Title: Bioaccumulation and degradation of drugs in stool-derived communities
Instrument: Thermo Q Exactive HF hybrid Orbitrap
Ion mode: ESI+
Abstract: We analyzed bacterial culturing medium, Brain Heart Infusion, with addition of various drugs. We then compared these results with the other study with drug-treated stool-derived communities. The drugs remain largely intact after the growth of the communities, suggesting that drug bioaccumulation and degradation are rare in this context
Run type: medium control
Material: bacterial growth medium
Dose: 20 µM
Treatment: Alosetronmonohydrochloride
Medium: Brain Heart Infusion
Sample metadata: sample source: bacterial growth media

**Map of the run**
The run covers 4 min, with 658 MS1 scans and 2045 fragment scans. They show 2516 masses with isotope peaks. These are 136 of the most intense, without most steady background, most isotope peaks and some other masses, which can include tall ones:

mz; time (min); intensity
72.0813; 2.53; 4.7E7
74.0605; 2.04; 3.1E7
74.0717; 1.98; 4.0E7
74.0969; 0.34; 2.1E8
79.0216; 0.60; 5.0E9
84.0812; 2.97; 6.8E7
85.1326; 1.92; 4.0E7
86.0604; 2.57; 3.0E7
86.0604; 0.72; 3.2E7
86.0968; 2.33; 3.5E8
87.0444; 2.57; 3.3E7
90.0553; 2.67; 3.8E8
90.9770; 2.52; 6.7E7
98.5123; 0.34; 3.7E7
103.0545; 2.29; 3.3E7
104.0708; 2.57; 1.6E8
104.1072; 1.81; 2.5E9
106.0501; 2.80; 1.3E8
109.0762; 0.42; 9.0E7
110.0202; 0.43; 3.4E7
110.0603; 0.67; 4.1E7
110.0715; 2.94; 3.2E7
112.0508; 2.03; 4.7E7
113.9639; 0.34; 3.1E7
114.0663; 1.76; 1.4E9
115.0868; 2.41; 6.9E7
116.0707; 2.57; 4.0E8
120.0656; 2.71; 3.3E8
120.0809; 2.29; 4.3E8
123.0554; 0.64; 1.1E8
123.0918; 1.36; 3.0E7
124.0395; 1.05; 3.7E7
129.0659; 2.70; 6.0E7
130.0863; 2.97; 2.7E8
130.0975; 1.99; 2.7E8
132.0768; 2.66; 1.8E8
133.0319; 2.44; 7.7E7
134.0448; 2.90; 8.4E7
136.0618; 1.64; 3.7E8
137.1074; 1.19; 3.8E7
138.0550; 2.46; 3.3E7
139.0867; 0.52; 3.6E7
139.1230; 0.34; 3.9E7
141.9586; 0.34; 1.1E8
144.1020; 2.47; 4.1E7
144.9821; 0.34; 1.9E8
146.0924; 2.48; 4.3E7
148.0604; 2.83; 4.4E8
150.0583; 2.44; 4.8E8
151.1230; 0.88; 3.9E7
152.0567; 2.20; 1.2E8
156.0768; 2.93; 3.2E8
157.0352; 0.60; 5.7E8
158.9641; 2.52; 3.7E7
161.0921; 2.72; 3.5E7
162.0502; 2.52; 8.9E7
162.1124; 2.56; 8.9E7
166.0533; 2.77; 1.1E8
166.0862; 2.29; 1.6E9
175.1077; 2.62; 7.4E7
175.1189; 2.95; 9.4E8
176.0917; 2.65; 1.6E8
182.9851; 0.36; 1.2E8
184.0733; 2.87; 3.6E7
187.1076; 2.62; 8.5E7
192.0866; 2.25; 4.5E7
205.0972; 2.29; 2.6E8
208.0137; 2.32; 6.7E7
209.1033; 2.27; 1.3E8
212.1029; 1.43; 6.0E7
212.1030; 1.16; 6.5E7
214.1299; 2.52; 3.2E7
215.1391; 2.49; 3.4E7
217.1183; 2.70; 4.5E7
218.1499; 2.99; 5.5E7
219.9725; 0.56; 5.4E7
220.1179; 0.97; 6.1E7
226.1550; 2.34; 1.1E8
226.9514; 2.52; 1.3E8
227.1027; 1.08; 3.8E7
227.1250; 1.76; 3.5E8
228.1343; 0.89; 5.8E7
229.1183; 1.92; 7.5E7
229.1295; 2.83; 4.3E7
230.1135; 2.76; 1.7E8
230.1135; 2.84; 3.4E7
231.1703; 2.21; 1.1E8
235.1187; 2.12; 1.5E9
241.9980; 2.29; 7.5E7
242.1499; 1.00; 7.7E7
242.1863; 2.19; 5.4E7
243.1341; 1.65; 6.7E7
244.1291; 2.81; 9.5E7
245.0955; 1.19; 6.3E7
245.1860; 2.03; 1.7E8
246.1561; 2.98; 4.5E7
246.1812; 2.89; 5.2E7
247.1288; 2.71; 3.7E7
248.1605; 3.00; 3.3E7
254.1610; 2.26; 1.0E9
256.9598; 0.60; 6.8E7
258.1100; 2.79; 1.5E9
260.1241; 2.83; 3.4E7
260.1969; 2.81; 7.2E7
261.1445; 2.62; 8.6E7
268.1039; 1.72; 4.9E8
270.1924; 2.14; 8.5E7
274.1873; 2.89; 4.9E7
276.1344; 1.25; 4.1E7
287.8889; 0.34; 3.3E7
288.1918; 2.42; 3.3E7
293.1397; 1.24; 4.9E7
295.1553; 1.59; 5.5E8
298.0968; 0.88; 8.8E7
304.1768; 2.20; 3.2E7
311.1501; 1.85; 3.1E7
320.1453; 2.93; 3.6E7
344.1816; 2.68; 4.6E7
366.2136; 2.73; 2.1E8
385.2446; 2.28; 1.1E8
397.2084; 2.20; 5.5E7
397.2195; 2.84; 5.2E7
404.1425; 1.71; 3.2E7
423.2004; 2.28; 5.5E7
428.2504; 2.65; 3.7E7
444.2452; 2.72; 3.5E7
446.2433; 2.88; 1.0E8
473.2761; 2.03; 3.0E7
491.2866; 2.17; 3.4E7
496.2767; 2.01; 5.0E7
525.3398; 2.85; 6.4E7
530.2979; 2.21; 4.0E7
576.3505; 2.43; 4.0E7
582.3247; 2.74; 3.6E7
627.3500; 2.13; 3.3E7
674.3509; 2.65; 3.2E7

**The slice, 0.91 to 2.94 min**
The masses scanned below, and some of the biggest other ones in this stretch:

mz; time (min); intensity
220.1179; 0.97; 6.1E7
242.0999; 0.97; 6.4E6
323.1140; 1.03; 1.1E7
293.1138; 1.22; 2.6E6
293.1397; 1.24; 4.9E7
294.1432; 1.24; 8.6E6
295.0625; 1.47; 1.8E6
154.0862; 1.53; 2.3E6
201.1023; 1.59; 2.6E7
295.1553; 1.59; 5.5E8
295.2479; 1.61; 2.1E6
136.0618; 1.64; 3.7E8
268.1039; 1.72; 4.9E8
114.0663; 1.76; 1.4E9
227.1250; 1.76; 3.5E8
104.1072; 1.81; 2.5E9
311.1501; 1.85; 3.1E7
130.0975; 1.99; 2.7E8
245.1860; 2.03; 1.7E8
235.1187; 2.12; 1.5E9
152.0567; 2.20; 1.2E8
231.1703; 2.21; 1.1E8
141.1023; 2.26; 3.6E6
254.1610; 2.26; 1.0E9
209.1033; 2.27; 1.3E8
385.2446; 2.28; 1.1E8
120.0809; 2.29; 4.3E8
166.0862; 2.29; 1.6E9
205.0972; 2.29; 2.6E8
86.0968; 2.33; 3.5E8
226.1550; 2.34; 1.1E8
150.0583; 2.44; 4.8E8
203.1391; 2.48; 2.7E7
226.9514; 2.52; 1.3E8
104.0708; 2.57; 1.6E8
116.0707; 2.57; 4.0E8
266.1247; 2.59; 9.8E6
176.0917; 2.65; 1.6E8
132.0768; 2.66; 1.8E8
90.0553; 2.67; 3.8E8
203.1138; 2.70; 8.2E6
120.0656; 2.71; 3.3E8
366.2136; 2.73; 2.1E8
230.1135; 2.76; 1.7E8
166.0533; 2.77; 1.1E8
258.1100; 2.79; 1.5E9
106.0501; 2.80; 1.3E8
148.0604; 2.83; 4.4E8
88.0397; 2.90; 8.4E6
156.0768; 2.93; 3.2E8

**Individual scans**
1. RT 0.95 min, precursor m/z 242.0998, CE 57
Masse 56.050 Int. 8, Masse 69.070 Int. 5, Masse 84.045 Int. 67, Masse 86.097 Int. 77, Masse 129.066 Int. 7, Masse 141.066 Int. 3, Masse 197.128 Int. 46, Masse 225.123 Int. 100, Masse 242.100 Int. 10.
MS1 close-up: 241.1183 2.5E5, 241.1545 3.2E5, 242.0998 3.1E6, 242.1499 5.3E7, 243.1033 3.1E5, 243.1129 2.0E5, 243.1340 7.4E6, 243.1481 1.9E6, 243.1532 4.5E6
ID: The ion is C9H17NNaO5+. Another ion of the same compound would help confirm this. The spectrum may be mixed.

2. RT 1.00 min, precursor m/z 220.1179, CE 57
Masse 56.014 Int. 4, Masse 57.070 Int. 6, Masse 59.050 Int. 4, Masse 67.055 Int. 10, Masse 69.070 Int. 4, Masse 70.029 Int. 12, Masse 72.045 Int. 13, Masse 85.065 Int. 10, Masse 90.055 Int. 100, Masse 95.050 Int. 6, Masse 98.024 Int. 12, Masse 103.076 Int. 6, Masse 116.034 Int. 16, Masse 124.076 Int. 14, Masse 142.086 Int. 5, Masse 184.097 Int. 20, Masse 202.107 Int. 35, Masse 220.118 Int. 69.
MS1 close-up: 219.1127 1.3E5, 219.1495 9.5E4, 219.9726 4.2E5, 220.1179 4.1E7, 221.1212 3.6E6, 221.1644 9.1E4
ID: pantothenic acid, C9H17NO5, [M+H]+, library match (level 2). SMILES C(O)(C(=O)NCCC(=O)O)C(C)(C)CO.
Fragment ions:
  m/z 220.118 C9H18NO5+ (precursor)
  m/z 202.107 C9H16NO4+ (loss of H2O)
  m/z 184.097 C9H14NO3+ (loss of 2 H2O)
  m/z 142.086 C7H12NO2+ (loss of C2H6O3)
  m/z 124.076 C7H10NO+
  m/z 116.034 C4H6NO3+ from *C(=O)NCCC(=O)O
  m/z 103.076 C5H11O2+ from *C(O)C(C)(C)CO
  m/z 98.024 C4H4NO2+
  m/z 95.050 C6H7O+
  m/z 90.055 C3H8NO2+
  m/z 85.065 C5H9O+
  m/z 72.045 C3H6NO+
  m/z 70.029 C3H4NO+
  m/z 69.070 C5H9+
  m/z 67.055 C5H7+
  m/z 59.050 C3H7O+
  m/z 57.070 C4H9+

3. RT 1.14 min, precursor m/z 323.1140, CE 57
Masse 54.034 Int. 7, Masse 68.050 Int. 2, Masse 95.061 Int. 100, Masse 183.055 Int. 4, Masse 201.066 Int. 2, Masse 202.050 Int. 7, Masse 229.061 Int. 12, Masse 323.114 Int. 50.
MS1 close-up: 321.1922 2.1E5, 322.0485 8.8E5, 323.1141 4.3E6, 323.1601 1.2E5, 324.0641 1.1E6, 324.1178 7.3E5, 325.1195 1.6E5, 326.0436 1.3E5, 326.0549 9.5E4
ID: Level 4: C17H14N4O3 | [M+H]+.
Fragment ions:
  m/z 323.114 C17H15N4O3+ (precursor)
  m/z 229.061 C12H9N2O3+ (loss of C5H6N2)
  m/z 202.050 C11H8NO3+
  m/z 95.061 C5H7N2+
  m/z 54.034 C3H4N+

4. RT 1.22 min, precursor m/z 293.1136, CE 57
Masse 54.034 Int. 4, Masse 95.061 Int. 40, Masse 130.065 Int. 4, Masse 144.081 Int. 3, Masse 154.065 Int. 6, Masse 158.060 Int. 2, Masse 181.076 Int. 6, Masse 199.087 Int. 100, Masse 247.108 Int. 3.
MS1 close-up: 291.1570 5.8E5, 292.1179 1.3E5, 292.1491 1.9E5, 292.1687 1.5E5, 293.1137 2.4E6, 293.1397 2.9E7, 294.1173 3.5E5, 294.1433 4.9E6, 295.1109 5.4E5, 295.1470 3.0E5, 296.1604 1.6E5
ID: Tentative composition C14H17N2O5+. Estimated probability 0.55. The spectrum may be mixed.
Fragment ions:
  m/z 199.087 C12H11N2O+ (loss of C2H6O4)
  m/z 181.076 C12H9N2+
  m/z 154.065 C11H8N+
  m/z 95.061 C5H7N2+

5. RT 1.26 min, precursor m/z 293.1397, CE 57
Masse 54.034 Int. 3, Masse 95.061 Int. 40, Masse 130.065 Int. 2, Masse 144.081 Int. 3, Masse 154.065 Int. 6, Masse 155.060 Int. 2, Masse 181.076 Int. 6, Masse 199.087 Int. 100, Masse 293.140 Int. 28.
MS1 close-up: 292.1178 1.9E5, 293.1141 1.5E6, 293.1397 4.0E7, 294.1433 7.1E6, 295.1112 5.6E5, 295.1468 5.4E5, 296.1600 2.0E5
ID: C17H17N4O+; most likely C17H16N4O as [M+H]+. No structure assigned. Estimated probability 0.98. Likely class: Indoles and derivatives.
Fragment ions:
  m/z 293.140 C17H17N4O+ (precursor)
  m/z 199.087 C12H11N2O+ (loss of C5H6N2)
  m/z 181.076 C12H9N2+
  m/z 154.065 C11H8N+
  m/z 95.061 C5H7N2+

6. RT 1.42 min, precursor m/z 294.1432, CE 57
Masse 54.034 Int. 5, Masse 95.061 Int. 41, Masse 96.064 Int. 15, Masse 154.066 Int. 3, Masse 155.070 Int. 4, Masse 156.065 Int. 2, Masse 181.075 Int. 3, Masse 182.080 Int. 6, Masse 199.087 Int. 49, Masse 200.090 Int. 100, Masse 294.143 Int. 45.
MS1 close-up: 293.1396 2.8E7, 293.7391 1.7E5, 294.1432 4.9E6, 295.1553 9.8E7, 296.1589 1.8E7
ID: The ion is C17H17N4O+. The selected precursor is its M+1 isotope peak.

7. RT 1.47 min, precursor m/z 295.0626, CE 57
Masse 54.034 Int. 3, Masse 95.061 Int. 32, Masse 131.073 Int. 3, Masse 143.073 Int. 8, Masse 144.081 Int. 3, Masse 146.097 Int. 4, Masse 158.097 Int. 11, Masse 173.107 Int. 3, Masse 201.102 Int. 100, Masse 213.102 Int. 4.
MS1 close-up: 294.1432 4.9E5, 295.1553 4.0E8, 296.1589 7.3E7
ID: By mass alone: 95.061 C5H7N2+. No formula scored well. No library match. The spectrum may be mixed.

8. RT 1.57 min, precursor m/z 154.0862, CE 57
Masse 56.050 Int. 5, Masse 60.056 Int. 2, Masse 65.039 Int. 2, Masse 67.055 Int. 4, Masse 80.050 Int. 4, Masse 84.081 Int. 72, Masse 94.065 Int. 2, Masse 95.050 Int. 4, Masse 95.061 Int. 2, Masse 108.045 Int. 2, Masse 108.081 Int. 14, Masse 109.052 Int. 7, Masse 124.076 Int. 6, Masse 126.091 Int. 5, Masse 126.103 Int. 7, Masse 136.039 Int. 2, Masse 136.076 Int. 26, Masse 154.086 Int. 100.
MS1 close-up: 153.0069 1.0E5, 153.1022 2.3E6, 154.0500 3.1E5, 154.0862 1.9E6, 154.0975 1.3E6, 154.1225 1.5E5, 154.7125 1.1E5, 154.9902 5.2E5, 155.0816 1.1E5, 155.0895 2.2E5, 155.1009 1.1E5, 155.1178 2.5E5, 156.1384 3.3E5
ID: The ion is C8H12NO2+. Estimated probability 1.00.
Fragment ions:
  m/z 154.086 C8H12NO2+ (precursor)
  m/z 136.076 C8H10NO+ (loss of H2O)
  m/z 126.091 C7H12NO+ (loss of CO)
  m/z 124.076 C7H10NO+ (loss of CH2O)
  m/z 109.052 C6H7NO+•
  m/z 108.081 C7H10N+ (loss of CH2O2)
  m/z 95.050 C6H7O+ (loss of C2H5NO)
  m/z 84.081 C5H10N+ (loss of C3H2O2)
  m/z 80.050 C5H6N+ (loss of C3H6O2)
  m/z 67.055 C5H7+ (loss of C3H5NO2)
  m/z 56.050 C3H6N+ (loss of C5H6O2)

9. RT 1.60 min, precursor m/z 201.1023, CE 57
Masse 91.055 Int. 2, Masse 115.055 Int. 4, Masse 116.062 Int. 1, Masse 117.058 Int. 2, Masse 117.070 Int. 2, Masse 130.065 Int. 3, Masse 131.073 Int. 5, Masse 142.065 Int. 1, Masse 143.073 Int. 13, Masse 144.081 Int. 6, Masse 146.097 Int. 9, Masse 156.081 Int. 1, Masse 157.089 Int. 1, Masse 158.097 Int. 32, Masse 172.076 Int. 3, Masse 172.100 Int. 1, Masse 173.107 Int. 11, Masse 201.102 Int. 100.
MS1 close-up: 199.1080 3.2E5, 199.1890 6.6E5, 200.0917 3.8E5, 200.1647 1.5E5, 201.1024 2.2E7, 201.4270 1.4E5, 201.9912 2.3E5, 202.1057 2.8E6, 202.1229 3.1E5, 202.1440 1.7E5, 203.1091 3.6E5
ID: The ion is C12H13N2O+. Estimated probability 1.00. Likely class: Indoles and derivatives.
Fragment ions:
  m/z 201.102 C12H13N2O+ (precursor)
  m/z 173.107 C11H13N2+ (loss of CO)
  m/z 172.076 C11H10NO+ (loss of CH3N)
  m/z 158.097 C11H12N+ (loss of HNCO)
  m/z 156.081 C11H10N+ (loss of CH3NO)
  m/z 146.097 C10H12N+ (loss of C2HNO)
  m/z 144.081 C10H10N+ (loss of C2H3NO)
  m/z 143.073 C10H9N+•
  m/z 131.073 C9H9N+•
  m/z 130.065 C9H8N+ (loss of C3H5NO)
  m/z 117.070 C9H9+ (loss of C3H4N2O)
  m/z 115.055 C9H7+ (loss of C3H6N2O)
  m/z 91.055 C7H7+

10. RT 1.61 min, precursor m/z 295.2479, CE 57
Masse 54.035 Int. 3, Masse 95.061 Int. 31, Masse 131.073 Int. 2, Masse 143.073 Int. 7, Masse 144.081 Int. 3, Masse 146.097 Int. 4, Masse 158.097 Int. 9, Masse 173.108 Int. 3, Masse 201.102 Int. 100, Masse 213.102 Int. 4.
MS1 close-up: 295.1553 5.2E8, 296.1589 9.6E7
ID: By mass alone: 95.061 C5H7N2+. No formula scored well. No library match. The spectrum may be mixed.

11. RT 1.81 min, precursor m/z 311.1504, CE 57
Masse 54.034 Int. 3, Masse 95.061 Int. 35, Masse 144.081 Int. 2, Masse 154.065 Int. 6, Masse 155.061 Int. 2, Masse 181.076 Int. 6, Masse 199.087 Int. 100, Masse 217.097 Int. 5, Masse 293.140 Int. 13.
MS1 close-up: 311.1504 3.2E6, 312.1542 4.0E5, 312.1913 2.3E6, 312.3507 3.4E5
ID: Tentative composition C17H19N4O2+. Estimated probability 0.69.
Candidates for C17H18N4O2 [M+H]+, with the chance of each:
  Cc1[nH]cnc1CN1CC(O)c2c(c3ccccc3n2C)C1=O (in silico), p=11%
  Cc1[nH]cnc1CN1CCc2c(c3cccc(O)c3n2C)C1=O, p=7%
  not listed, p=82%
Fragment ions:
  m/z 293.140 C17H17N4O+ (loss of H2O)
  m/z 217.097 C12H13N2O2+ (loss of C5H6N2)
  m/z 199.087 C12H11N2O+
  m/z 181.076 C12H9N2+
  m/z 154.065 C11H8N+
  m/z 95.061 C5H7N2+

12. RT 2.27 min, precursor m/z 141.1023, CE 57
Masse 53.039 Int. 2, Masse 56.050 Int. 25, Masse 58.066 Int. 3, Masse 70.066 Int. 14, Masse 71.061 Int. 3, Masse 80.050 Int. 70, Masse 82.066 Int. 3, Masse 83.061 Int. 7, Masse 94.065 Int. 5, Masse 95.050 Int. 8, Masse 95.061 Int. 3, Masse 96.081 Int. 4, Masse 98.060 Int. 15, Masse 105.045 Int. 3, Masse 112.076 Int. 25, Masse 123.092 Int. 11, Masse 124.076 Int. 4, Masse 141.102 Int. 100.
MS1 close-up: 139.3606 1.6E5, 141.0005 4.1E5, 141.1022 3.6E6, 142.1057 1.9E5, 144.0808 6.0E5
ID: C7H13N2O+; most likely C7H12N2O as [M+H]+. No structure assigned. Estimated probability 0.87.
Fragment ions:
  m/z 141.102 C7H13N2O+ (precursor)
  m/z 124.076 C7H10NO+ (loss of NH3)
  m/z 123.092 C7H11N2+ (loss of H2O)
  m/z 112.076 C6H10NO+ (loss of CH3N)
  m/z 98.060 C5H8NO+ (loss of C2H5N)
  m/z 96.081 C6H10N+ (loss of CH3NO)
  m/z 95.061 C5H7N2+ (loss of C2H6O)
  m/z 95.050 C6H7O+ (loss of CH6N2)
  m/z 94.065 C6H8N+ (loss of CH5NO)
  m/z 83.061 C4H7N2+ (loss of C3H6O)
  m/z 82.066 C5H8N+ (loss of C2H5NO)
  m/z 80.050 C5H6N+ (loss of C2H7NO)
  m/z 70.066 C4H8N+ (loss of C3H5NO)
  m/z 56.050 C3H6N+ (loss of C4H7NO)

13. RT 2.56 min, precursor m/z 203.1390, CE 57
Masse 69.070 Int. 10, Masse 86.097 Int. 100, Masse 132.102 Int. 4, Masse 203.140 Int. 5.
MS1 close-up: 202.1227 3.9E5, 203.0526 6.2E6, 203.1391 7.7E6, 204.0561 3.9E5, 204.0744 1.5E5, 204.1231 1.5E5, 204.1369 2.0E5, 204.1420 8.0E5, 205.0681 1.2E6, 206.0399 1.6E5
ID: C9H19N2O3+; most likely C9H18N2O3 as [M+H]+. No structure assigned. Estimated probability 0.99.
Candidates for C9H18N2O3 [M+H]+, with the chance of each:
  Ala-Ile, CCC(C)C(NC(=O)C(C)N)C(=O)O, p=24%
  Ala-Leu, CC(C)CC(NC(=O)C(C)N)C(=O)O, p=4%
  not listed, p=72%
Fragment ions:
  m/z 203.140 C9H19N2O3+ (precursor)
  m/z 86.097 C5H12N+
  m/z 69.070 C5H9+

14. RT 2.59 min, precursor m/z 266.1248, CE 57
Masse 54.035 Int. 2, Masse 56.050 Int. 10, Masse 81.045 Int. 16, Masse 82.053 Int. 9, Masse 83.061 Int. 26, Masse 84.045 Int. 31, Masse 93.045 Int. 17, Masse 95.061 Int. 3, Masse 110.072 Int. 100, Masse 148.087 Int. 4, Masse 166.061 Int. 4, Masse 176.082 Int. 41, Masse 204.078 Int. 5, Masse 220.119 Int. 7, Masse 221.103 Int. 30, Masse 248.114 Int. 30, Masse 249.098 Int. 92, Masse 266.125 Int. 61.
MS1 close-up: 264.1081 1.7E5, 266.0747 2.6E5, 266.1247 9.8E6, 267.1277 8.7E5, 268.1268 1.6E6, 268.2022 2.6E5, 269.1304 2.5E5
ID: C11H16N5O3+; most likely C11H15N5O3 as [M+H]+. No structure assigned. Estimated probability 0.86. Likely class: Carboxylic acids and derivatives.
Candidates, with the chance of each:
  NC(=O)CCC1NC(=O)C(Cc2cnc[nH]2)NC1=O as [M+H]+ (in silico), p=16%
  NC(=O)C(Cc1cnc[nH]1)NC(=O)C1CCC(=O)N1 as [M+H]+, p=6%
  glutaminylhistidine, NC(=O)CCC(N)C(=O)NC(Cc1cnc[nH]1)C(=O)O as [M+H-H2O]+, p=3%
  not listed, p=75%
Fragment ions:
  m/z 266.125 C11H16N5O3+ (precursor)
  m/z 249.098 C11H13N4O3+ (loss of NH3)
  m/z 248.114 C11H14N5O2+ (loss of H2O)
  m/z 221.103 C10H13N4O2+ (loss of CH3NO)
  m/z 220.119 C10H14N5O+ (loss of CH2O2)
  m/z 204.078 C10H10N3O2+ (loss of CH6N2O)
  m/z 176.082 C9H10N3O+ (loss of C2H6N2O2)
  m/z 166.061 C7H8N3O2+
  m/z 110.072 C5H8N3+
  m/z 93.045 C5H5N2+
  m/z 84.045 C4H6NO+
  m/z 83.061 C4H7N2+
  m/z 81.045 C4H5N2+
  m/z 56.050 C3H6N+

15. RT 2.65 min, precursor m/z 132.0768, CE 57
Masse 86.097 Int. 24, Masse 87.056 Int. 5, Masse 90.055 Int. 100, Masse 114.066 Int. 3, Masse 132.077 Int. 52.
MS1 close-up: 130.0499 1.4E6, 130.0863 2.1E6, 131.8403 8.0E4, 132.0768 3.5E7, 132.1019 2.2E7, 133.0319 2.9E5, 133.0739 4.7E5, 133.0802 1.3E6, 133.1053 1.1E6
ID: [M+H]+ of Creatine (C4H9N3O2); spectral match. CN(CC(=O)O)C(=N)N. Compound class: Organic acids and derivatives > Carboxylic acids and derivatives.
Fragment ions:
  m/z 132.077 C4H10N3O2+ (precursor)
  m/z 114.066 C4H8N3O+ (loss of H2O)
  m/z 90.055 C3H8NO2+ (loss of CH2N2)
  m/z 87.056 C3H7N2O+ (loss of CH3NO)

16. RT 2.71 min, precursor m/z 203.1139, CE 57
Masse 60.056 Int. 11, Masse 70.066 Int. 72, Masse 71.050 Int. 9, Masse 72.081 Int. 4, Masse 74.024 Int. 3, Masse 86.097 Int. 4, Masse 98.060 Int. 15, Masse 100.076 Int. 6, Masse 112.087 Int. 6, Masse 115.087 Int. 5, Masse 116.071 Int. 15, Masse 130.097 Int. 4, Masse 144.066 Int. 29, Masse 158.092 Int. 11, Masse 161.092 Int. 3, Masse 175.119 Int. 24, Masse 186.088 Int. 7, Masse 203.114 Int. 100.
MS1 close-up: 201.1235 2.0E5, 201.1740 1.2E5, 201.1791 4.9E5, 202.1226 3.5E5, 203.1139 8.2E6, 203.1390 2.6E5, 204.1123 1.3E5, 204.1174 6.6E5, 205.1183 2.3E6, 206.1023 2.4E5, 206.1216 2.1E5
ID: The ion is C7H15N4O3+. Estimated probability 1.00. Likely class: Carboxylic acids and derivatives.
Fragment ions:
  m/z 203.114 C7H15N4O3+ (precursor)
  m/z 186.088 C7H12N3O3+ (loss of NH3)
  m/z 175.119 C6H15N4O2+ (loss of CO)
  m/z 161.092 C6H13N2O3+ (loss of CH2N2)
  m/z 158.092 C6H12N3O2+ (loss of CH3NO)
  m/z 144.066 C6H10NO3+ (loss of CH5N3)
  m/z 130.097 C5H12N3O+ (loss of C2H3NO2)
  m/z 116.071 C5H10NO2+ (loss of C2H5N3O)
  m/z 115.087 C5H11N2O+ (loss of C2H4N2O2)
  m/z 112.087 C5H10N3+ (loss of C2H5NO3)
  m/z 100.076 C5H10NO+
  m/z 98.060 C5H8NO+
  m/z 86.097 C5H12N+
  m/z 74.024 C2H4NO2+
  m/z 72.081 C4H10N+
  m/z 71.050 C4H7O+
  m/z 70.066 C4H8N+

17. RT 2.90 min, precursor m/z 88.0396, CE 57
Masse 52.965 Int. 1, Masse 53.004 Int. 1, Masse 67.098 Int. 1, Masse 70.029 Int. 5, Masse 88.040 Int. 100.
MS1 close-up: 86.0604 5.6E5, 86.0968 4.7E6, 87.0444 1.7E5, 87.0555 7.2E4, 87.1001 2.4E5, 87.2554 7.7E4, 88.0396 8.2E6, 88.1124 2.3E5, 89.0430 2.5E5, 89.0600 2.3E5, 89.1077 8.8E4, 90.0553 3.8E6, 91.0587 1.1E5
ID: The ion is C3H6NO2+. May be an in-source fragment. Estimated probability 0.92.
Fragment ions:
  m/z 88.040 C3H6NO2+ (precursor)
  m/z 70.029 C3H4NO+ (loss of H2O)

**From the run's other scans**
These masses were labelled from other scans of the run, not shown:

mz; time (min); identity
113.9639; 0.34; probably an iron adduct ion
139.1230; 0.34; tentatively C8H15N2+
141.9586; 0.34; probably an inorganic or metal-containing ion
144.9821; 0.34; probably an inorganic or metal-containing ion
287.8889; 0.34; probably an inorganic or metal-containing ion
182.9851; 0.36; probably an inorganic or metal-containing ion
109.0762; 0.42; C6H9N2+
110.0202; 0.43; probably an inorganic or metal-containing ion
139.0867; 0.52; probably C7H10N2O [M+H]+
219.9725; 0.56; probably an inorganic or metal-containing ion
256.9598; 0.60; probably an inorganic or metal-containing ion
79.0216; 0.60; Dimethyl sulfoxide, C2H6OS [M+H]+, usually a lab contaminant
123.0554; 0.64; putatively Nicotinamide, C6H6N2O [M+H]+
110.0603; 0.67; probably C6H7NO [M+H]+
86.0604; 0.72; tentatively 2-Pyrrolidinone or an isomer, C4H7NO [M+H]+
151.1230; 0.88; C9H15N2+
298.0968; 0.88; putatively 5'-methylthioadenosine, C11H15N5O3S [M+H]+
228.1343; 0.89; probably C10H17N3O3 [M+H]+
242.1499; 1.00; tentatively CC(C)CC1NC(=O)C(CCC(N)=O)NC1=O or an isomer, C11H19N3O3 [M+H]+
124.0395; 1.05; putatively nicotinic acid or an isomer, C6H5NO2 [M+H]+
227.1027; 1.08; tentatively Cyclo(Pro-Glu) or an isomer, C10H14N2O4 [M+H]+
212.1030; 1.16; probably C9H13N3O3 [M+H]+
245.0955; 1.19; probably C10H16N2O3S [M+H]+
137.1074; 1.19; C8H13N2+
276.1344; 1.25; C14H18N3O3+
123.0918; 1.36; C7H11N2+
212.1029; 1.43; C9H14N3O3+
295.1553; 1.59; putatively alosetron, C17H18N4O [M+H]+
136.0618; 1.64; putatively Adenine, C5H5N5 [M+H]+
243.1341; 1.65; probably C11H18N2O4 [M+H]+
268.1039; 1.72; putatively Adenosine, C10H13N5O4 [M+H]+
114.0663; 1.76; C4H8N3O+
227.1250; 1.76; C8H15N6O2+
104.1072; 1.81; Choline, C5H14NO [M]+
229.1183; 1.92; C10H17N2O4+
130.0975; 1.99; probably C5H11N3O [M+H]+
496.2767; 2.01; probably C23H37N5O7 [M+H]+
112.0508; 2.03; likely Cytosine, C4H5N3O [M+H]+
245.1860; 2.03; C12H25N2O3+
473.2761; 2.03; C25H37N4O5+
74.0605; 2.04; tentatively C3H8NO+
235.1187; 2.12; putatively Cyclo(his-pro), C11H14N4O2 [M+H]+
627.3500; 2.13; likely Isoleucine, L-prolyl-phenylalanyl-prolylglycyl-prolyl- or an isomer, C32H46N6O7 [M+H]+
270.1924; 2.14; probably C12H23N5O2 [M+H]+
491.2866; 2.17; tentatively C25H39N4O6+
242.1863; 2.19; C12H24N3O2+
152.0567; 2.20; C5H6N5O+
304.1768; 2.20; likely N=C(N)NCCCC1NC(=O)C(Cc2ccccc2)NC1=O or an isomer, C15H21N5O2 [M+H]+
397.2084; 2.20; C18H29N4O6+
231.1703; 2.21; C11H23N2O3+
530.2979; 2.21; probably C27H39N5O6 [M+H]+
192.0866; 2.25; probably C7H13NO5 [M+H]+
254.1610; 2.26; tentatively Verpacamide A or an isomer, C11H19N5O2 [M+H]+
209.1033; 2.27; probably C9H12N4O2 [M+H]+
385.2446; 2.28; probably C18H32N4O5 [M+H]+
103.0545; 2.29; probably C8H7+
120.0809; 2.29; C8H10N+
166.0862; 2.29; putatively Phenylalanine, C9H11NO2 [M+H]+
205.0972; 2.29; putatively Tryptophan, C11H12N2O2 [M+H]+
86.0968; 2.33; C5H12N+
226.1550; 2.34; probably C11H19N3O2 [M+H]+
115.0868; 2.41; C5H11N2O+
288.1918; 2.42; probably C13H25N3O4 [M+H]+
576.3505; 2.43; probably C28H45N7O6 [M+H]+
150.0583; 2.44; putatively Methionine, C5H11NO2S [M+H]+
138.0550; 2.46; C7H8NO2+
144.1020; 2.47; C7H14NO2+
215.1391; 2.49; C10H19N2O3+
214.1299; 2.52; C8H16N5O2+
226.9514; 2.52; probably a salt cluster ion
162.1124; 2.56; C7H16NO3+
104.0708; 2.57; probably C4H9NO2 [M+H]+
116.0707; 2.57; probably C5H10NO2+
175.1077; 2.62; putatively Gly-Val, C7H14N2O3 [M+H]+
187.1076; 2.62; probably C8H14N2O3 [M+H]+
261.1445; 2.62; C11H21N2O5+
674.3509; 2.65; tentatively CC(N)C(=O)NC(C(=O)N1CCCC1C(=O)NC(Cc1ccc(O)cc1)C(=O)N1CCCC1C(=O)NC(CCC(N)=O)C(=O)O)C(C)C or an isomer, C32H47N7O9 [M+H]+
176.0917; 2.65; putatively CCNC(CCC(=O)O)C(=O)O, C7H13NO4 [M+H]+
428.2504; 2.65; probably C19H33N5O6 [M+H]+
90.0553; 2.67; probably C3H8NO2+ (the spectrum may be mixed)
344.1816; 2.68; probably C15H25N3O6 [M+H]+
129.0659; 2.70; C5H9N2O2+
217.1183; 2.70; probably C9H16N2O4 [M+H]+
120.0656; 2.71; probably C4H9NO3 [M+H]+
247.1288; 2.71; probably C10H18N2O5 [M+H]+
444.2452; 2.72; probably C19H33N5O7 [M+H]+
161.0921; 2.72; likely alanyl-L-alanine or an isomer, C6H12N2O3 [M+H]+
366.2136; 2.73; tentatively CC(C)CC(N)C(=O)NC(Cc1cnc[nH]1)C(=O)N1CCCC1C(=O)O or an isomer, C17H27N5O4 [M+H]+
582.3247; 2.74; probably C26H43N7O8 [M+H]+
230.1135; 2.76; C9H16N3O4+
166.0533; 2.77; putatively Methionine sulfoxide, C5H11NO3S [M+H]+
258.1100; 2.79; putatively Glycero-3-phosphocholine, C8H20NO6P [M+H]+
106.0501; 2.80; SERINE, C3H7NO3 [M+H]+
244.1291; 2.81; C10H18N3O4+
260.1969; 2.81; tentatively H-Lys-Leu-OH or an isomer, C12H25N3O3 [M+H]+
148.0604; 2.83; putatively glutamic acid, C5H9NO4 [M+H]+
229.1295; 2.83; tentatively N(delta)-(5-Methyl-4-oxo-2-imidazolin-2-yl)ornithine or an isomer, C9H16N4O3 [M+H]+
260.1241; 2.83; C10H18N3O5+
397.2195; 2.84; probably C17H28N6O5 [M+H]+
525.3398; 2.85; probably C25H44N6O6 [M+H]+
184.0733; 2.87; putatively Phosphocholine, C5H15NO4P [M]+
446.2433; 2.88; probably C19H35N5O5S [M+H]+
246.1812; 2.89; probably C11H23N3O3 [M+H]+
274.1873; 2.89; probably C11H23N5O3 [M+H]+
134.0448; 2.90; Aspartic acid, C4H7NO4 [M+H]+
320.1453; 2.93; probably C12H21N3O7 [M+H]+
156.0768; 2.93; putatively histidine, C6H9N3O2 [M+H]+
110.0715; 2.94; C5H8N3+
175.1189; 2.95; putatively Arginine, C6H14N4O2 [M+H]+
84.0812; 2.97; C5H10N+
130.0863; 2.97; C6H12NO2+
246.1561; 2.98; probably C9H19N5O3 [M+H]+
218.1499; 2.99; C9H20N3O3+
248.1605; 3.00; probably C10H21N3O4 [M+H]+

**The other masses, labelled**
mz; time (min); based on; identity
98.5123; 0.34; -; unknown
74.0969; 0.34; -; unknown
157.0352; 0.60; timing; probably [2M+H]+ of the molecule that gives 79.0216 (Dimethyl sulfoxide), usually a lab contaminant
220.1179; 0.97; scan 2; putatively pantothenic acid, C9H17NO5 [M+H]+
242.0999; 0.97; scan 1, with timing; probably [M+Na]+ of the molecule that gives 220.1179 (putatively pantothenic acid)
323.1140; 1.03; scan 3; probably C17H14N4O3 [M+H]+
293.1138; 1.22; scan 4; tentatively C14H17N2O5+ (the spectrum may be mixed)
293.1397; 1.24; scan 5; probably C17H16N4O [M+H]+
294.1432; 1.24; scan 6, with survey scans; probably an isotope peak of 293.1397
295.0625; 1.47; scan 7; unknown
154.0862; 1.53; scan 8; C8H12NO2+
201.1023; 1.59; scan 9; C12H13N2O+
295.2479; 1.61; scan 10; unknown
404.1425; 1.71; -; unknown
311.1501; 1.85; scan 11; tentatively C17H19N4O2+
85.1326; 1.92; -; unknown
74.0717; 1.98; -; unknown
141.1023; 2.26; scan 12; probably C7H12N2O [M+H]+
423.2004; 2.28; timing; probably [M+K]+ of the molecule that gives 385.2446 (C18H32N4O5)
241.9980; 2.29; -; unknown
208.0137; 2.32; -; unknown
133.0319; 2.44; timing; probably [M+H-NH3]+ of the molecule that gives 150.0583 (putatively Methionine)
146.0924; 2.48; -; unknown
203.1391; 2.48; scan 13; probably C9H18N2O3 [M+H]+
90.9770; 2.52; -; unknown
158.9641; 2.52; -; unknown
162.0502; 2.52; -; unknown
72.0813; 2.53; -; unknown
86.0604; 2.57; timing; probably [M+H-H2O]+ of the molecule that gives 104.0708 (C4H9NO2)
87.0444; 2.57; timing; probably [M+H-NH3]+ of the molecule that gives 104.0708 (C4H9NO2)
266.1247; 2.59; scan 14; probably C11H15N5O3 [M+H]+
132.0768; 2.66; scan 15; putatively Creatine, C4H9N3O2 [M+H]+
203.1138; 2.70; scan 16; C7H15N4O3+
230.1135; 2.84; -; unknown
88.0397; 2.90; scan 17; C3H6NO2+

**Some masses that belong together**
- At 0.60 min, 2 masses probably come from one molecule, Dimethyl sulfoxide (C2H6OS), usually a lab contaminant: 79.0216 [M+H]+ and 157.0352 [2M+H]+.
- At 0.97 min, 2 masses probably come from one molecule, putatively pantothenic acid (C9H17NO5): 220.1179 [M+H]+ and 242.0999 [M+Na]+.
- At 2.28 min, 2 masses probably come from one molecule, C18H32N4O5: 385.2446 [M+H]+ and 423.2004 [M+K]+.
- At 2.44 min, 2 masses probably come from one molecule, putatively Methionine (C5H11NO2S): 150.0583 [M+H]+ and 133.0319 [M+H-NH3]+.
- At 2.57 min, 3 masses probably come from one molecule, C4H9NO2: 104.0708 [M+H]+, 86.0604 [M+H-H2O]+ and 87.0444 [M+H-NH3]+.